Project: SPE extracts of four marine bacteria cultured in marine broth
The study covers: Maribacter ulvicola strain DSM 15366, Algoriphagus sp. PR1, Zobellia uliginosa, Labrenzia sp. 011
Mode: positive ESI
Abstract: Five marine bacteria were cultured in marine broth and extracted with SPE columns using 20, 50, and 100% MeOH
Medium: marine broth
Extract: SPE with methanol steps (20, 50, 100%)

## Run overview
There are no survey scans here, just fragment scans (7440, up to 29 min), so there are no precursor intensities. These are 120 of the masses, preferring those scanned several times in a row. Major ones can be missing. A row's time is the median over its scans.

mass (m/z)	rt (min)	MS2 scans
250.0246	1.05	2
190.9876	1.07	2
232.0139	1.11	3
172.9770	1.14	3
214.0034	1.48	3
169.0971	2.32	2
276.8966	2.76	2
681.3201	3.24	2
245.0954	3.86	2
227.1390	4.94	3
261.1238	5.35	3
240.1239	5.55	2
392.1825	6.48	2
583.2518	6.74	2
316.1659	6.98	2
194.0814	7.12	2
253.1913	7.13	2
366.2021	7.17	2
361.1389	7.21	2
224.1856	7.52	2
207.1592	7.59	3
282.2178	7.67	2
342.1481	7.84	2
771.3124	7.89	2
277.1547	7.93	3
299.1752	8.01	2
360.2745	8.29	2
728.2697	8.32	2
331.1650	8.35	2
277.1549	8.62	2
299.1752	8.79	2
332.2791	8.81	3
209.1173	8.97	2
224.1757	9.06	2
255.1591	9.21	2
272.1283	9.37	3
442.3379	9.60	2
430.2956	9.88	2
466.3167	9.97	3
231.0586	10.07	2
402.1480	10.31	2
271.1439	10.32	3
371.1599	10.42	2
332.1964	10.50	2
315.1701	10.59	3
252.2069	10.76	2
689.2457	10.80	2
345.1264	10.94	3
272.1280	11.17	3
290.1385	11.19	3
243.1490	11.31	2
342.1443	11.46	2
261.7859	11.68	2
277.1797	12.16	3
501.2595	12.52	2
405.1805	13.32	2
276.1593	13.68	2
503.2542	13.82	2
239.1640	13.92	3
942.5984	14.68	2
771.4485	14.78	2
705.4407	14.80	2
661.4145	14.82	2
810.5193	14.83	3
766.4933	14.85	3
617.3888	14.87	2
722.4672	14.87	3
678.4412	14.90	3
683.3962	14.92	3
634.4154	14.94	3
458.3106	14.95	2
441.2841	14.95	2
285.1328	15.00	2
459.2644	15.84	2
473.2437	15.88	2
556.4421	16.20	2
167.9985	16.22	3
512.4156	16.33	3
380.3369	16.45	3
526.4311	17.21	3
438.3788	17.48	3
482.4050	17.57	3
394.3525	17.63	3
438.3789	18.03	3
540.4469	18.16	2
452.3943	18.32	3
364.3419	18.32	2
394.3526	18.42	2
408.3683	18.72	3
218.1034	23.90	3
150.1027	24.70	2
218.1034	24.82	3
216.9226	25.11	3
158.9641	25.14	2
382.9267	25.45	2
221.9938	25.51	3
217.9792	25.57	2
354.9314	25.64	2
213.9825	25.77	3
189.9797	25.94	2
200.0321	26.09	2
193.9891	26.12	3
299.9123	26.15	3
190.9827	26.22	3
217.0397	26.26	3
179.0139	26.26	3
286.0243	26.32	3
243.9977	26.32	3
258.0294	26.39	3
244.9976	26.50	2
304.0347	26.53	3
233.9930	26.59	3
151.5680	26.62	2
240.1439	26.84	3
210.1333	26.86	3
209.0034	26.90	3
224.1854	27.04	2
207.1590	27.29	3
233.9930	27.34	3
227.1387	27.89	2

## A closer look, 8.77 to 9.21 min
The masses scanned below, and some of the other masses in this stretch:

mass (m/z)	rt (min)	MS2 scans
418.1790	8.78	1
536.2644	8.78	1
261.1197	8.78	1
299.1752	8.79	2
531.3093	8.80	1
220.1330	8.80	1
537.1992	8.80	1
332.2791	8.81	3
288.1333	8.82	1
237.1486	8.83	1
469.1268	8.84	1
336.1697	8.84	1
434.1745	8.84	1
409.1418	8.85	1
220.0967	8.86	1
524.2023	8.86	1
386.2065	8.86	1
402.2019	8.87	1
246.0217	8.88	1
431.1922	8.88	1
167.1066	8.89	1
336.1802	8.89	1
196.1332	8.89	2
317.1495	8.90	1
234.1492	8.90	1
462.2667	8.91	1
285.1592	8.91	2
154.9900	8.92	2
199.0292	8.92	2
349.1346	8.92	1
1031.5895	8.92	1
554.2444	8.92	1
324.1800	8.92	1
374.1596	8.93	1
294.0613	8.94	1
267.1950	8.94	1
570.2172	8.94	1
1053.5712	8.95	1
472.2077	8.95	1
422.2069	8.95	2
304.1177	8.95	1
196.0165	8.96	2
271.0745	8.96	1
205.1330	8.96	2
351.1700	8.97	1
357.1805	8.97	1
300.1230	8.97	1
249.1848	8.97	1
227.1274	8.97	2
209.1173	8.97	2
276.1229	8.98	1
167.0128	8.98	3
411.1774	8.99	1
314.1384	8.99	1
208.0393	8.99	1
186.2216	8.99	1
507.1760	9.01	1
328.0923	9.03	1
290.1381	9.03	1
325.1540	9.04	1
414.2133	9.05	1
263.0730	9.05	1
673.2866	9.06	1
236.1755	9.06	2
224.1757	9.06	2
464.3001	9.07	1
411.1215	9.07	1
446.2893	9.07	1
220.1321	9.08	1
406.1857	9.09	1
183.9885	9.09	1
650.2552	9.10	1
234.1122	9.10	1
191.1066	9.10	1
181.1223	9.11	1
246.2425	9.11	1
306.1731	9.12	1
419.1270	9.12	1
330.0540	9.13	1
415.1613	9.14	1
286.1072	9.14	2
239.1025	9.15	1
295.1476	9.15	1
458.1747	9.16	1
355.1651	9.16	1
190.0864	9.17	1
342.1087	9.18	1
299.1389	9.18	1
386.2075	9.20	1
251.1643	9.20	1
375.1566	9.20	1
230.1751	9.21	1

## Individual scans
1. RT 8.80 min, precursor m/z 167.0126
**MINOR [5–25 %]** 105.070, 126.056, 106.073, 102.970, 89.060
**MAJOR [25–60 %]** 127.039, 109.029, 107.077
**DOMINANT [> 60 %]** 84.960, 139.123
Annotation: No formula scored well. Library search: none.

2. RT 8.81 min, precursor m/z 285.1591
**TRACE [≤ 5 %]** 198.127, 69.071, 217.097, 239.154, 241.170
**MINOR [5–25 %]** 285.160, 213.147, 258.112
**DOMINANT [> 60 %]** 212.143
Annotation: C17H21N2O2+; most likely C17H20N2O2 as [M+H]+. No structure assigned. Estimated probability 0.73.
Structure candidates for C17H20N2O2 [M+H]+, most likely first:
  Penipaline A, CC(C)=CCc1cccc2c3c([nH]c12)CNC(C(=O)O)C3, p=20%
  CC1Cc2cccc3c4c(n(c23)C1)CCN(C(=O)O)CC4, p=7%
  something else, p=73%
Peaks:
  212.143 C15H18N+ (loss of C2H3NO2)
  285.160 C17H21N2O2+ (precursor)

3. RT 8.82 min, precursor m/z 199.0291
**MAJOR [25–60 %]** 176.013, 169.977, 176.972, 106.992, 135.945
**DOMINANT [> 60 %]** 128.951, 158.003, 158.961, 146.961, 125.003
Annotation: Reads as inorganic or metal-containing ion. Estimated probability 0.80.

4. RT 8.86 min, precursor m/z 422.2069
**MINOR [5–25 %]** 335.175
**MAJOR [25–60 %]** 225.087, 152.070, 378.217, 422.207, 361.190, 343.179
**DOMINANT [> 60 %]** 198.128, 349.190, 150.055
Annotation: C24H28N3O4+; most likely C24H27N3O4 as [M+H]+. No structure assigned. Estimated probability 0.92.
Peaks:
  150.055 C8H8NO2+
  152.070 C8H10NO2+
  198.128 C14H16N+
  225.087 C10H13N2O4+ (loss of C14H15N)
  335.175 C21H23N2O2+ (loss of C3H5NO2)
  343.179 C23H23N2O+ (loss of CH5NO3)
  349.190 C22H25N2O2+ (loss of C2H3NO2)
  361.190 C23H25N2O2+ (loss of CH3NO2)
  378.217 C23H28N3O2+ (loss of CO2)
  422.207 C24H28N3O4+ (precursor)

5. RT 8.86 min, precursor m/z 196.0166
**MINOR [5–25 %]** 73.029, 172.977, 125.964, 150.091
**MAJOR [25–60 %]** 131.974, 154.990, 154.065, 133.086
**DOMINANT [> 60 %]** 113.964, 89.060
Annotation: Probably not a sample metabolite as such: iron adduct ion, FeC6H10N3O+. Estimated probability 0.94.

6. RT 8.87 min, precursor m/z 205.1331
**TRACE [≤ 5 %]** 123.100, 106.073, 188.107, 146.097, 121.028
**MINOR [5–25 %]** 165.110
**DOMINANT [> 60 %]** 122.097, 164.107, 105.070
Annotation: The ion is C12H17N2O+. Estimated probability 1.00.
Peaks:
  105.070 C8H9+ (loss of C4H8N2O)
  122.097 C8H12N+ (loss of C4H5NO)
  164.107 C10H14NO+ (loss of C2H3N)

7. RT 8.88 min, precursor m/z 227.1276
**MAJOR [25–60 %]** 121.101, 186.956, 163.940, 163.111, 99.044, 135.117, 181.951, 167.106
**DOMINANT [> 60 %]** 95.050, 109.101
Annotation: C12H19O4+; most likely C12H18O4 as [M+H]+. No structure assigned. Estimated probability 0.95.
Peaks:
  95.050 C6H7O+ (loss of C6H12O3)
  99.044 C5H7O2+ (loss of C7H12O2)
  109.101 C8H13+ (loss of C4H6O4)
  121.101 C9H13+ (loss of C3H6O4)
  135.117 C10H15+ (loss of C2H4O4)
  163.111 C11H15O+ (loss of CH2O2 + H2O)
  167.106 C10H15O2+ (loss of C2H4O2)

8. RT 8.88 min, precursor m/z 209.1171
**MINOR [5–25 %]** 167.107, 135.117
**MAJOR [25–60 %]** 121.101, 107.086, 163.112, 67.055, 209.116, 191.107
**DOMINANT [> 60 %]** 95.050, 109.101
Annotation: Elutes with scan 7, and the two masses fit one molecule, C12H18O4, as [M+H]+ there and [M+H-H2O]+ here. So this ion is probably C12H17O3+.
Peaks:
  67.055 C5H7+ (loss of C7H10O3)
  95.050 C6H7O+ (loss of C6H10O2)
  107.086 C8H11+ (loss of C4H6O3)
  109.101 C8H13+ (loss of C4H4O3)
  121.101 C9H13+ (loss of C3H4O3)
  135.117 C10H15+ (loss of C2H2O3)
  163.112 C11H15O+ (loss of CH2O2)
  167.107 C10H15O2+ (loss of C2H2O)
  191.107 C12H15O2+ (loss of H2O)
  209.116 C12H17O3+ (precursor)

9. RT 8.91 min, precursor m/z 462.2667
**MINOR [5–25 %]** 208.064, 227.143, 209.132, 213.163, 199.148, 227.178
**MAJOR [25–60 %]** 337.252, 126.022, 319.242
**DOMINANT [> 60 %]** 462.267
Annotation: Best ion formula, uncertain: C26H40NO4S+. Estimated probability 0.64.
Peaks:
  126.022 C2H8NO3S+
  199.148 C15H19+
  208.064 C7H14NO4S+
  209.132 C16H17+
  213.163 C16H21+
  227.143 C16H19O+
  227.178 C17H23+
  319.242 C24H31+
  337.252 C24H33O+ (loss of C2H7NO3S)
  462.267 C26H40NO4S+ (precursor)

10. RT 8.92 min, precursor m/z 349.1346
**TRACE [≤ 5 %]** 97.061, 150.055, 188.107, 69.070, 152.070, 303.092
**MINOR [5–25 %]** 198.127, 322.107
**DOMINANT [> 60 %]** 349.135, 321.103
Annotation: Best ion formula, uncertain: C22H22O2P+. Estimated probability 0.69. Likely class: Benzene and substituted derivatives.
Peaks:
  321.103 C20H18O2P+ (loss of C2H4)
  349.135 C22H22O2P+ (precursor)

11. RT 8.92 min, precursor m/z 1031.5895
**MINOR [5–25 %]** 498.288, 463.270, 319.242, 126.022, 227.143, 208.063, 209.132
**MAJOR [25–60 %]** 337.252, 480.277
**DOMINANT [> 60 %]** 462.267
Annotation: The ion is C52H91N2O14S2+. Estimated probability 1.00. Likely class: Steroids and steroid derivatives.
Peaks:
  126.022 C2H8NO3S+
  208.063 C7H14NO4S+
  227.143 C16H19O+
  462.267 C26H40NO4S+

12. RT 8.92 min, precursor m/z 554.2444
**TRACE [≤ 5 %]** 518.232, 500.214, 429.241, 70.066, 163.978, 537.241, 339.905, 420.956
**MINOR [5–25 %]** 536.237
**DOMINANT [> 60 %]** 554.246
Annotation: Precursor loses 3 H2O to 500.214. Fragments with one fitting formula: 70.066 C4H8N+. No formula scored well. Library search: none.

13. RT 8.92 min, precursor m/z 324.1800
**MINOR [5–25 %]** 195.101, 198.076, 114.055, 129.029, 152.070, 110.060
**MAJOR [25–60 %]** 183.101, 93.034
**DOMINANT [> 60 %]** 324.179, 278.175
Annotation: Best ion formula, uncertain: C17H26NO5+. Estimated probability 0.81.
Peaks:
  93.034 C6H5O+
  110.060 C6H8NO+
  114.055 C5H8NO2+
  152.070 C8H10NO2+ (loss of C9H16O3)
  183.101 C10H15O3+ (loss of C7H11NO2)
  195.101 C11H15O3+ (loss of C6H11NO2)
  198.076 C9H12NO4+ (loss of C8H14O)
  278.175 C16H24NO3+ (loss of CH2O2)
  324.179 C17H26NO5+ (precursor)

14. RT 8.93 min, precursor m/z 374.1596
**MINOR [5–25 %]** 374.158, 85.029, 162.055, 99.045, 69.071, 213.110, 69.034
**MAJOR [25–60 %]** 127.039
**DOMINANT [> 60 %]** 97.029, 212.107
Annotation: C20H24NO6+; most likely C20H23NO6 as [M+H]+. No structure assigned. Estimated probability 0.81.
Structure candidates for C20H23NO6 [M+H]+, most likely first:
  OCC1OC(Oc2ccc(N3CCc4ccccc43)cc2)C(O)C(O)C1O, p=36%
  OCC1OC(Oc2ccccc2N2CCc3ccccc32)C(O)C(O)C1O, p=8%
  something else, p=56%
Peaks:
  69.034 C4H5O+
  69.071 C5H9+
  85.029 C4H5O2+
  97.029 C5H5O2+
  99.045 C5H7O2+
  127.039 C6H7O3+
  162.055 C9H8NO2+
  212.107 C14H14NO+ (loss of C6H10O5)
  374.158 C20H24NO6+ (precursor)

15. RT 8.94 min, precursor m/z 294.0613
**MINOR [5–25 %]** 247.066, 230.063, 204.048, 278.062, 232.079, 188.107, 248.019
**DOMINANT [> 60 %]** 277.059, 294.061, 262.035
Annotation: C14H16NO2S2+; most likely C14H15NO2S2 as [M+H]+. No structure assigned. Estimated probability 0.85.
Peaks:
  188.107 C12H14NO+ (loss of C2H2OS2)
  204.048 C11H10NOS+ (loss of C3H6OS)
  230.063 C13H12NOS+ (loss of CH4OS)
  232.079 C13H14NOS+ (loss of CH2OS)
  247.066 C13H13NO2S+•
  248.019 C12H10NOS2+ (loss of C2H6O)
  262.035 C13H12NOS2+ (loss of CH4O)
  277.059 C14H15NOS2+•
  294.061 C14H16NO2S2+ (precursor)

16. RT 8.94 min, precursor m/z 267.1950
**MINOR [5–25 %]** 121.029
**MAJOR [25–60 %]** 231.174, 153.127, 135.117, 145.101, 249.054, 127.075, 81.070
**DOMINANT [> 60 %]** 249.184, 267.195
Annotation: The ion is C16H27O3+. Estimated probability 0.99.
Peaks:
  81.070 C6H9+ (loss of C10H18O3)
  121.029 C7H5O2+
  127.075 C7H11O2+ (loss of C9H16O)
  135.117 C10H15+ (loss of C6H12O3)
  145.101 C11H13+
  153.127 C10H17O+ (loss of C6H10O2)
  231.174 C16H23O+ (loss of 2 H2O)
  249.184 C16H25O2+ (loss of H2O)
  267.195 C16H27O3+ (precursor)

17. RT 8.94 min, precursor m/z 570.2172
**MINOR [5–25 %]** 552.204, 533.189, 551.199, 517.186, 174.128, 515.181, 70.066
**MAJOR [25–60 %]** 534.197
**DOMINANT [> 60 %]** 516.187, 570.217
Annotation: Precursor loses 2 H2O to 534.197, 3 H2O to 516.187. Fragments with one fitting formula: 174.128 C12H16N+, 70.066 C4H8N+. Formula candidates: C19H41NO16P+, score 0.33. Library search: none.

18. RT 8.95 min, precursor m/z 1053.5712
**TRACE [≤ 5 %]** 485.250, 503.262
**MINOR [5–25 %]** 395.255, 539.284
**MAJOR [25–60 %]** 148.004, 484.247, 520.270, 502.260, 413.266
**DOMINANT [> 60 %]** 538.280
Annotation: The ion is C52H90N2NaO14S2+. Estimated probability 1.00. Likely class: Steroids and steroid derivatives.

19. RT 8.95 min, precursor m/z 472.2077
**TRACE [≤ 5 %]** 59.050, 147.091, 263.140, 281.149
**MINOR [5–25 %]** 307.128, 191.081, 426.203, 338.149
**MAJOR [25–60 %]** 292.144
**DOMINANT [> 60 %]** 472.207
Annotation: The ion is C24H30N3O7+. Estimated probability 0.90.
Peaks:
  59.050 C3H7O+
  147.091 C9H11N2+
  191.081 C10H11N2O2+
  263.140 C14H19N2O3+
  281.149 C14H21N2O4+ (loss of C10H9NO3)
  292.144 C18H18N3O+ (loss of C6H12O6)
  307.128 C15H19N2O5+ (loss of C9H11NO2)
  338.149 C19H20N3O3+ (loss of C5H10O4)
  426.203 C23H28N3O5+ (loss of CH2O2)
  472.207 C24H30N3O7+ (precursor)

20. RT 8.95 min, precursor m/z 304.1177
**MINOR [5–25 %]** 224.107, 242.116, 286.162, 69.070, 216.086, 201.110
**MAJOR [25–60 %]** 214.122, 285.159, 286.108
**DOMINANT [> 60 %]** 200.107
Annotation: C16H18NO5+; most likely C16H17NO5 as [M+H]+. No structure assigned. Estimated probability 0.74.
Peaks:
  69.070 C5H9+
  200.107 C13H14NO+ (loss of C3H4O4)
  214.122 C14H16NO+ (loss of C2H2O4)
  216.086 C9H14NO5+ (loss of C7H4)
  224.107 C15H14NO+ (loss of CH4O4)
  286.108 C16H16NO4+ (loss of H2O)

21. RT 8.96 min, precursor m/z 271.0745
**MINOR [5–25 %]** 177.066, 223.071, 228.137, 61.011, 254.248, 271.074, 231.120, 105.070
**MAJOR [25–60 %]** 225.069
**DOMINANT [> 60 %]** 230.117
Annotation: Best ion formula, uncertain: C11H15N2O4S+.

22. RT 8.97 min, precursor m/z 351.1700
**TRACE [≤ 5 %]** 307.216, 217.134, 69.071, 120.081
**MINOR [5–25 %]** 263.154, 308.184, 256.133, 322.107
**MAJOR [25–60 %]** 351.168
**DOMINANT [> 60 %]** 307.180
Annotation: C21H23N2O3+; most likely C21H22N2O3 as [M+H]+. No structure assigned. Estimated probability 0.78.
Peaks:
  256.133 C16H18NO2+ (loss of C5H5NO)
  263.154 C18H19N2+ (loss of C3H4O3)
  307.180 C20H23N2O+ (loss of CO2)
  351.168 C21H23N2O3+ (precursor)

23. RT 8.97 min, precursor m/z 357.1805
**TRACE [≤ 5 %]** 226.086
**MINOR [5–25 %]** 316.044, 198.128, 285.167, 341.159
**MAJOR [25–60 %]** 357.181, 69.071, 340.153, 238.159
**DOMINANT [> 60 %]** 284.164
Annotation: Best ion formula, uncertain: C20H25N2O4+. Estimated probability 0.81.
Peaks:
  69.071 C5H9+
  198.128 C14H16N+ (loss of C6H9NO4)
  226.086 C14H12NO2+ (loss of C6H13NO2)
  238.159 C17H20N+ (loss of C3H5NO4)
  284.164 C18H22NO2+ (loss of C2H3NO2)
  340.153 C20H22NO4+ (loss of NH3)
  357.181 C20H25N2O4+ (precursor)

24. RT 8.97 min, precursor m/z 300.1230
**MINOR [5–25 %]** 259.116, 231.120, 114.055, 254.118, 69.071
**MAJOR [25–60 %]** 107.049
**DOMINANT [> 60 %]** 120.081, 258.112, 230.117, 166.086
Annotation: [M+H]+ of C17H17NO4; probably 3-(4-hydroxyphenyl)-2-[(2-phenylacetyl)amino]propanoic acid, O=C(Cc1ccccc1)NC(Cc1ccc(O)cc1)C(=O)O or a near isomer. Estimated probability 0.82. Likely class: Carboxylic acids and derivatives.
Peaks:
  69.071 C5H9+
  107.049 C7H7O+ (loss of C10H11NO3)
  114.055 C5H8NO2+ (loss of C12H10O2)
  120.081 C8H10N+ (loss of C9H8O4)
  166.086 C9H12NO2+ (loss of C8H6O2)
  230.117 C14H16NO2+ (loss of C3H2O2)
  254.118 C16H16NO2+ (loss of CH2O2)
  258.112 C15H16NO3+ (loss of C2H2O)

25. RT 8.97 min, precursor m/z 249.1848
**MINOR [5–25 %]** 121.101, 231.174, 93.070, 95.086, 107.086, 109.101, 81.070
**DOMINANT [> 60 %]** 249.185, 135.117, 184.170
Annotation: The ion is C16H25O2+. Estimated probability 1.00.
Peaks:
  81.070 C6H9+ (loss of C10H16O2)
  93.070 C7H9+ (loss of C9H16O2)
  95.086 C7H11+ (loss of C9H14O2)
  107.086 C8H11+ (loss of C8H14O2)
  109.101 C8H13+ (loss of C8H12O2)
  121.101 C9H13+ (loss of C7H12O2)
  135.117 C10H15+ (loss of C6H10O2)
  231.174 C16H23O+ (loss of H2O)
  249.185 C16H25O2+ (precursor)

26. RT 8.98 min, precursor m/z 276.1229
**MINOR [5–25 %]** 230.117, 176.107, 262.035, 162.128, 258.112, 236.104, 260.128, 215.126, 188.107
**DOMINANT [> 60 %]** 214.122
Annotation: C15H18NO4+; most likely C15H17NO4 as [M+H]+. No structure assigned. Estimated probability 0.97.
Structure candidates for C15H17NO4 [M+H]+, most likely first:
  2,4-dioxo-4-(4-piperidin-1-ylphenyl)butanoic acid, O=C(O)C(=O)CC(=O)c1ccc(N2CCCCC2)cc1, p=14%
  O=C(O)CCCCCn1cc(C(=O)O)c2ccccc21 (in silico), p=13%
  something else, p=73%
Peaks:
  162.128 C11H16N+ (loss of C4H2O4)
  176.107 C11H14NO+ (loss of C4H4O3)
  188.107 C12H14NO+ (loss of C3H4O3)
  214.122 C14H16NO+ (loss of CH2O3)
  230.117 C14H16NO2+ (loss of CH2O2)
  236.104 C13H16O4+•
  258.112 C15H16NO3+ (loss of H2O)

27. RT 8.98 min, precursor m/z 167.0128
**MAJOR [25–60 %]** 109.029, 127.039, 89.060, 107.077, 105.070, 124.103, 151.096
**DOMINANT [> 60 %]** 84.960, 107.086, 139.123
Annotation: No formula scored well. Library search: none.

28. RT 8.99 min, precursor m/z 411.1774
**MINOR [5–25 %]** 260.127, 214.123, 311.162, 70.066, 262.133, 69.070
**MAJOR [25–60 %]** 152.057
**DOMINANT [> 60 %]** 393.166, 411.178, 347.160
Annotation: Precursor loses H2O to 393.166, CH2O2 + H2O to 347.160. Fragments with one fitting formula: 70.066 C4H8N+, 69.070 C5H9+. Formula candidates: C20H31N2O3S2+, score 0.33. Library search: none.

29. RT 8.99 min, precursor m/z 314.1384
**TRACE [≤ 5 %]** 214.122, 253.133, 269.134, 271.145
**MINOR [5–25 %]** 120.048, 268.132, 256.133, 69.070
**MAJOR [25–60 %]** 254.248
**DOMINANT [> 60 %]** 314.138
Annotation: C18H20NO4+; most likely C18H19NO4 as [M+H]+. No structure assigned.

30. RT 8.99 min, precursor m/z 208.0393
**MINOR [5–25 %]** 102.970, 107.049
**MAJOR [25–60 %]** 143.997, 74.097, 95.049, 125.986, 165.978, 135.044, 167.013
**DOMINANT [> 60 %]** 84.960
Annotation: Fragments with one fitting formula: 95.049 C6H7O+. No formula scored well. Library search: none.

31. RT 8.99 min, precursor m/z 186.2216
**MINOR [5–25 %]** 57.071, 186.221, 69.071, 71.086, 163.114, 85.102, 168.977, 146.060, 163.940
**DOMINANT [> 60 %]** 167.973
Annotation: The ion is C12H28N+.

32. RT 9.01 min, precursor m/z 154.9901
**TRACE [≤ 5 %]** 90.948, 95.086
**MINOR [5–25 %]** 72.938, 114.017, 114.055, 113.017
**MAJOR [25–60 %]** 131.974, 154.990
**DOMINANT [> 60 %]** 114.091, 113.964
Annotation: Probably not a sample metabolite as such: iron adduct ion, FeC4H7N2O+. Estimated probability 0.96.

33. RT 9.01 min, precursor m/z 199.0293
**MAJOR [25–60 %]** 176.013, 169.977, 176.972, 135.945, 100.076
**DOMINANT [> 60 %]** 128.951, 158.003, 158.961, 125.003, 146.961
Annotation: Reads as inorganic or metal-containing ion. Estimated probability 0.80.

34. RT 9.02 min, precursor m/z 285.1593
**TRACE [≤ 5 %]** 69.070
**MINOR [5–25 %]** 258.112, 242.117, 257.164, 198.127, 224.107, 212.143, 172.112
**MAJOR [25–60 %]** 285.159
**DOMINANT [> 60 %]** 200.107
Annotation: C17H21N2O2+; most likely C17H20N2O2 as [M+H]+. No structure assigned. Estimated probability 0.87.
Peaks:
  172.112 C12H14N+ (loss of C5H7NO2)
  198.127 C14H16N+ (loss of C3H5NO2)
  200.107 C13H14NO+ (loss of C4H7NO)
  212.143 C15H18N+ (loss of C2H3NO2)
  224.107 C15H14NO+ (loss of C2H7NO)
  242.117 C15H16NO2+ (loss of C2H5N)
  257.164 C16H21N2O+ (loss of CO)
  285.159 C17H21N2O2+ (precursor)

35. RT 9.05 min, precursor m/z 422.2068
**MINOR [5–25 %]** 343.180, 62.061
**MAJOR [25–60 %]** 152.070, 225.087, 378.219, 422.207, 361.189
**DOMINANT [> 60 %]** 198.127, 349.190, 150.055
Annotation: C24H28N3O4+; most likely C24H27N3O4 as [M+H]+. No structure assigned. Estimated probability 0.91.
Peaks:
  62.061 C2H8NO+
  150.055 C8H8NO2+
  152.070 C8H10NO2+
  198.127 C14H16N+
  225.087 C10H13N2O4+ (loss of C14H15N)
  343.180 C23H23N2O+ (loss of CH5NO3)
  349.190 C22H25N2O2+ (loss of C2H3NO2)
  361.189 C23H25N2O2+ (loss of CH3NO2)
  378.219 C23H28N3O2+ (loss of CO2)
  422.207 C24H28N3O4+ (precursor)

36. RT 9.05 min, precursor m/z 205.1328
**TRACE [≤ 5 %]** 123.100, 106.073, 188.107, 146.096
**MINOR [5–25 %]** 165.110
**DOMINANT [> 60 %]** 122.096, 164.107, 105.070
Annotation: The ion is C12H17N2O+. Estimated probability 1.00.
Peaks:
  105.070 C8H9+ (loss of C4H8N2O)
  122.096 C8H12N+ (loss of C4H5NO)
  164.107 C10H14NO+ (loss of C2H3N)

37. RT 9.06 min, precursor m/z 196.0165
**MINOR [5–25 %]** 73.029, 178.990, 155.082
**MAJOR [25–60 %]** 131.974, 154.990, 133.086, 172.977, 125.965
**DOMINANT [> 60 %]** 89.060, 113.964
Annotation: Probably not a sample metabolite as such: iron adduct ion, FeC6H10N3O+. Estimated probability 0.94.

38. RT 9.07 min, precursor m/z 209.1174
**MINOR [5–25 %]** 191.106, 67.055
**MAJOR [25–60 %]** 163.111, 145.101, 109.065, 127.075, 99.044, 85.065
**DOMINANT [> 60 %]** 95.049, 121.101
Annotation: Comes out with scan 7, and the two masses fit one molecule, C12H18O4, as [M+H]+ there and [M+H-H2O]+ here. The ion is then C12H17O3+.
Peaks:
  67.055 C5H7+ (loss of C7H10O3)
  85.065 C5H9O+ (loss of C7H8O2)
  95.049 C6H7O+ (loss of C6H10O2)
  99.044 C5H7O2+ (loss of C7H10O)
  109.065 C7H9O+ (loss of C5H8O2)
  121.101 C9H13+ (loss of C3H4O3)
  127.075 C7H11O2+ (loss of C5H6O)
  145.101 C11H13+ (loss of CH2O2 + H2O)
  163.111 C11H15O+ (loss of CH2O2)
  191.106 C12H15O2+ (loss of H2O)

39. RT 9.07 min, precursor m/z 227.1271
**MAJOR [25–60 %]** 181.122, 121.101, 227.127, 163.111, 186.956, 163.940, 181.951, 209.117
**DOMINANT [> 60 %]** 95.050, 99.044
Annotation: C12H19O4+; most likely C12H18O4 as [M+H]+. No structure assigned. Estimated probability 0.95.
Peaks:
  95.050 C6H7O+ (loss of C6H12O3)
  99.044 C5H7O2+ (loss of C7H12O2)
  121.101 C9H13+ (loss of C3H6O4)
  163.111 C11H15O+ (loss of CH2O2 + H2O)
  181.122 C11H17O2+ (loss of CH2O2)
  209.117 C12H17O3+ (loss of H2O)
  227.127 C12H19O4+ (precursor)

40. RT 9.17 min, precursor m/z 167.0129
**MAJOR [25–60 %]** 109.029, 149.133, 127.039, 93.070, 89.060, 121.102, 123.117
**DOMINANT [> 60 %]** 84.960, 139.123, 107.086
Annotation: No formula scored well. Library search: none.

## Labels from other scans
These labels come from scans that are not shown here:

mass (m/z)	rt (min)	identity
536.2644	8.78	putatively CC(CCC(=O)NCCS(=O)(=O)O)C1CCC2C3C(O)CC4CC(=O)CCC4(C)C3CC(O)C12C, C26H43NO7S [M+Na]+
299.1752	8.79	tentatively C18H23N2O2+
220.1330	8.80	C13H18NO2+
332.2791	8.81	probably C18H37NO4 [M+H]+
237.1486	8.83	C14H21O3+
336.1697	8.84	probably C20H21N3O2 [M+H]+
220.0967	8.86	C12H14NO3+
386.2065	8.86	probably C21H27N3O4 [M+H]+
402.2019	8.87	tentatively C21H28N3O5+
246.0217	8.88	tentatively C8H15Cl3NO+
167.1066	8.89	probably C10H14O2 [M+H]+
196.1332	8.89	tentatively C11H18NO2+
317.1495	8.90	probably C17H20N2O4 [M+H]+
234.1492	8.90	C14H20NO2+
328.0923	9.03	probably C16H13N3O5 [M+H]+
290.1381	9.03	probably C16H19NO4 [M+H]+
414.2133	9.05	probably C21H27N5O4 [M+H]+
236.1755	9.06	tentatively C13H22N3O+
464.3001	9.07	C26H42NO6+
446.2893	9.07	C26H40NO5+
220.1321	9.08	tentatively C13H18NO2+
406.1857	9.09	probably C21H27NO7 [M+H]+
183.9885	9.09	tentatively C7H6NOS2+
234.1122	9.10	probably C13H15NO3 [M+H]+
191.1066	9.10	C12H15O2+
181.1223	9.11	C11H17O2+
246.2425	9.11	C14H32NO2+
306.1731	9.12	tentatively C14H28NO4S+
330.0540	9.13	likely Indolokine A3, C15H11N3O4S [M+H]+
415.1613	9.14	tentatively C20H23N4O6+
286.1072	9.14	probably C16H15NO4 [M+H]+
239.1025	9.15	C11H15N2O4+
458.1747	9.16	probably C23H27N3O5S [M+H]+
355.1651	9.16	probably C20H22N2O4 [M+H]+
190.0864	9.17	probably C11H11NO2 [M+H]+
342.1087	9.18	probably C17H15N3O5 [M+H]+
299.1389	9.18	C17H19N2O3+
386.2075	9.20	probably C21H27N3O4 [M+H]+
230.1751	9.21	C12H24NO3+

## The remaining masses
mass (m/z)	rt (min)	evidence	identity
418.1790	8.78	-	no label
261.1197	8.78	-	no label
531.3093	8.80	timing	probably [M+NH4]+ of the molecule that gives 536.2644 (C26H43NO7S)
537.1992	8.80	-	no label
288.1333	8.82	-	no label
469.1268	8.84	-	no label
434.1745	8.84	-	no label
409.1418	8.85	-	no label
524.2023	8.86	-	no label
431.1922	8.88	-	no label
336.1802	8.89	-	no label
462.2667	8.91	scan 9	tentatively C26H40NO4S+
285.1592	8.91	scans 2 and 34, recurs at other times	probably C17H20N2O2 [M+H]+ (perhaps background, or a peak's tail)
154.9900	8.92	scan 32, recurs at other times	probably an iron adduct ion (perhaps background, or a peak's tail)
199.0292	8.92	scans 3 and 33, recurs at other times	probably an inorganic or metal-containing ion (perhaps background, or a peak's tail)
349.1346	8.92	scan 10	tentatively C22H22O2P+
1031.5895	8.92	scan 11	C52H91N2O14S2+
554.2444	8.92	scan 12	no label
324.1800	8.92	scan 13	tentatively C17H26NO5+
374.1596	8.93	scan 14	probably C20H23NO6 [M+H]+
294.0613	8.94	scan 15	probably C14H15NO2S2 [M+H]+
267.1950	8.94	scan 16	C16H27O3+
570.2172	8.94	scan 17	no label
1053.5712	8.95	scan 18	C52H90N2NaO14S2+
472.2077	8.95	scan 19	C24H30N3O7+
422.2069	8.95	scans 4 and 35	probably C24H27N3O4 [M+H]+
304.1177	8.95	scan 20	probably C16H17NO5 [M+H]+
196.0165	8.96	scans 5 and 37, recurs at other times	probably an iron adduct ion (perhaps background, or a peak's tail)
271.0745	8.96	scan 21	tentatively C11H15N2O4S+
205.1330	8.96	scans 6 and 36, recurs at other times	C12H17N2O+ (perhaps background, or a peak's tail)
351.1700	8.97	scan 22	probably C21H22N2O3 [M+H]+
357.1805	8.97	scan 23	tentatively C20H25N2O4+
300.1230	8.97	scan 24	likely 3-(4-hydroxyphenyl)-2-[(2-phenylacetyl)amino]propanoic acid or an isomer, C17H17NO4 [M+H]+
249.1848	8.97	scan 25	C16H25O2+
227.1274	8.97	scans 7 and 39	probably C12H18O4 [M+H]+
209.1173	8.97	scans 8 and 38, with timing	probably [M+H-H2O]+ of the molecule that gives 227.1274 (C12H18O4)
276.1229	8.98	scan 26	probably C15H17NO4 [M+H]+
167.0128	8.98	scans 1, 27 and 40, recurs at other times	no label (perhaps background, or a peak's tail)
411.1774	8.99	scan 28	no label
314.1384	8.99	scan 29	probably C18H19NO4 [M+H]+
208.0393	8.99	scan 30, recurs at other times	no label (perhaps background, or a peak's tail)
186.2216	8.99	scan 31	probably C12H28N+
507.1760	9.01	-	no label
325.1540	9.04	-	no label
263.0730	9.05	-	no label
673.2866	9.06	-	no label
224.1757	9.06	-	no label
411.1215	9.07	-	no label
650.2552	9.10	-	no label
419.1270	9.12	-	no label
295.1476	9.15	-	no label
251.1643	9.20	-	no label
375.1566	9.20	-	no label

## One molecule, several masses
- At 8.78 min, 2 masses probably come from one molecule, putatively CC(CCC(=O)NCCS(=O)(=O)O)C1CCC2C3C(O)CC4CC(=O)CCC4(C)C3CC(O)C12C (C26H43NO7S): 536.2644 [M+Na]+ and 531.3093 [M+NH4]+.
- At 8.97 min, 2 masses probably come from one molecule, C12H18O4: 227.1274 [M+H]+ and 209.1173 [M+H-H2O]+.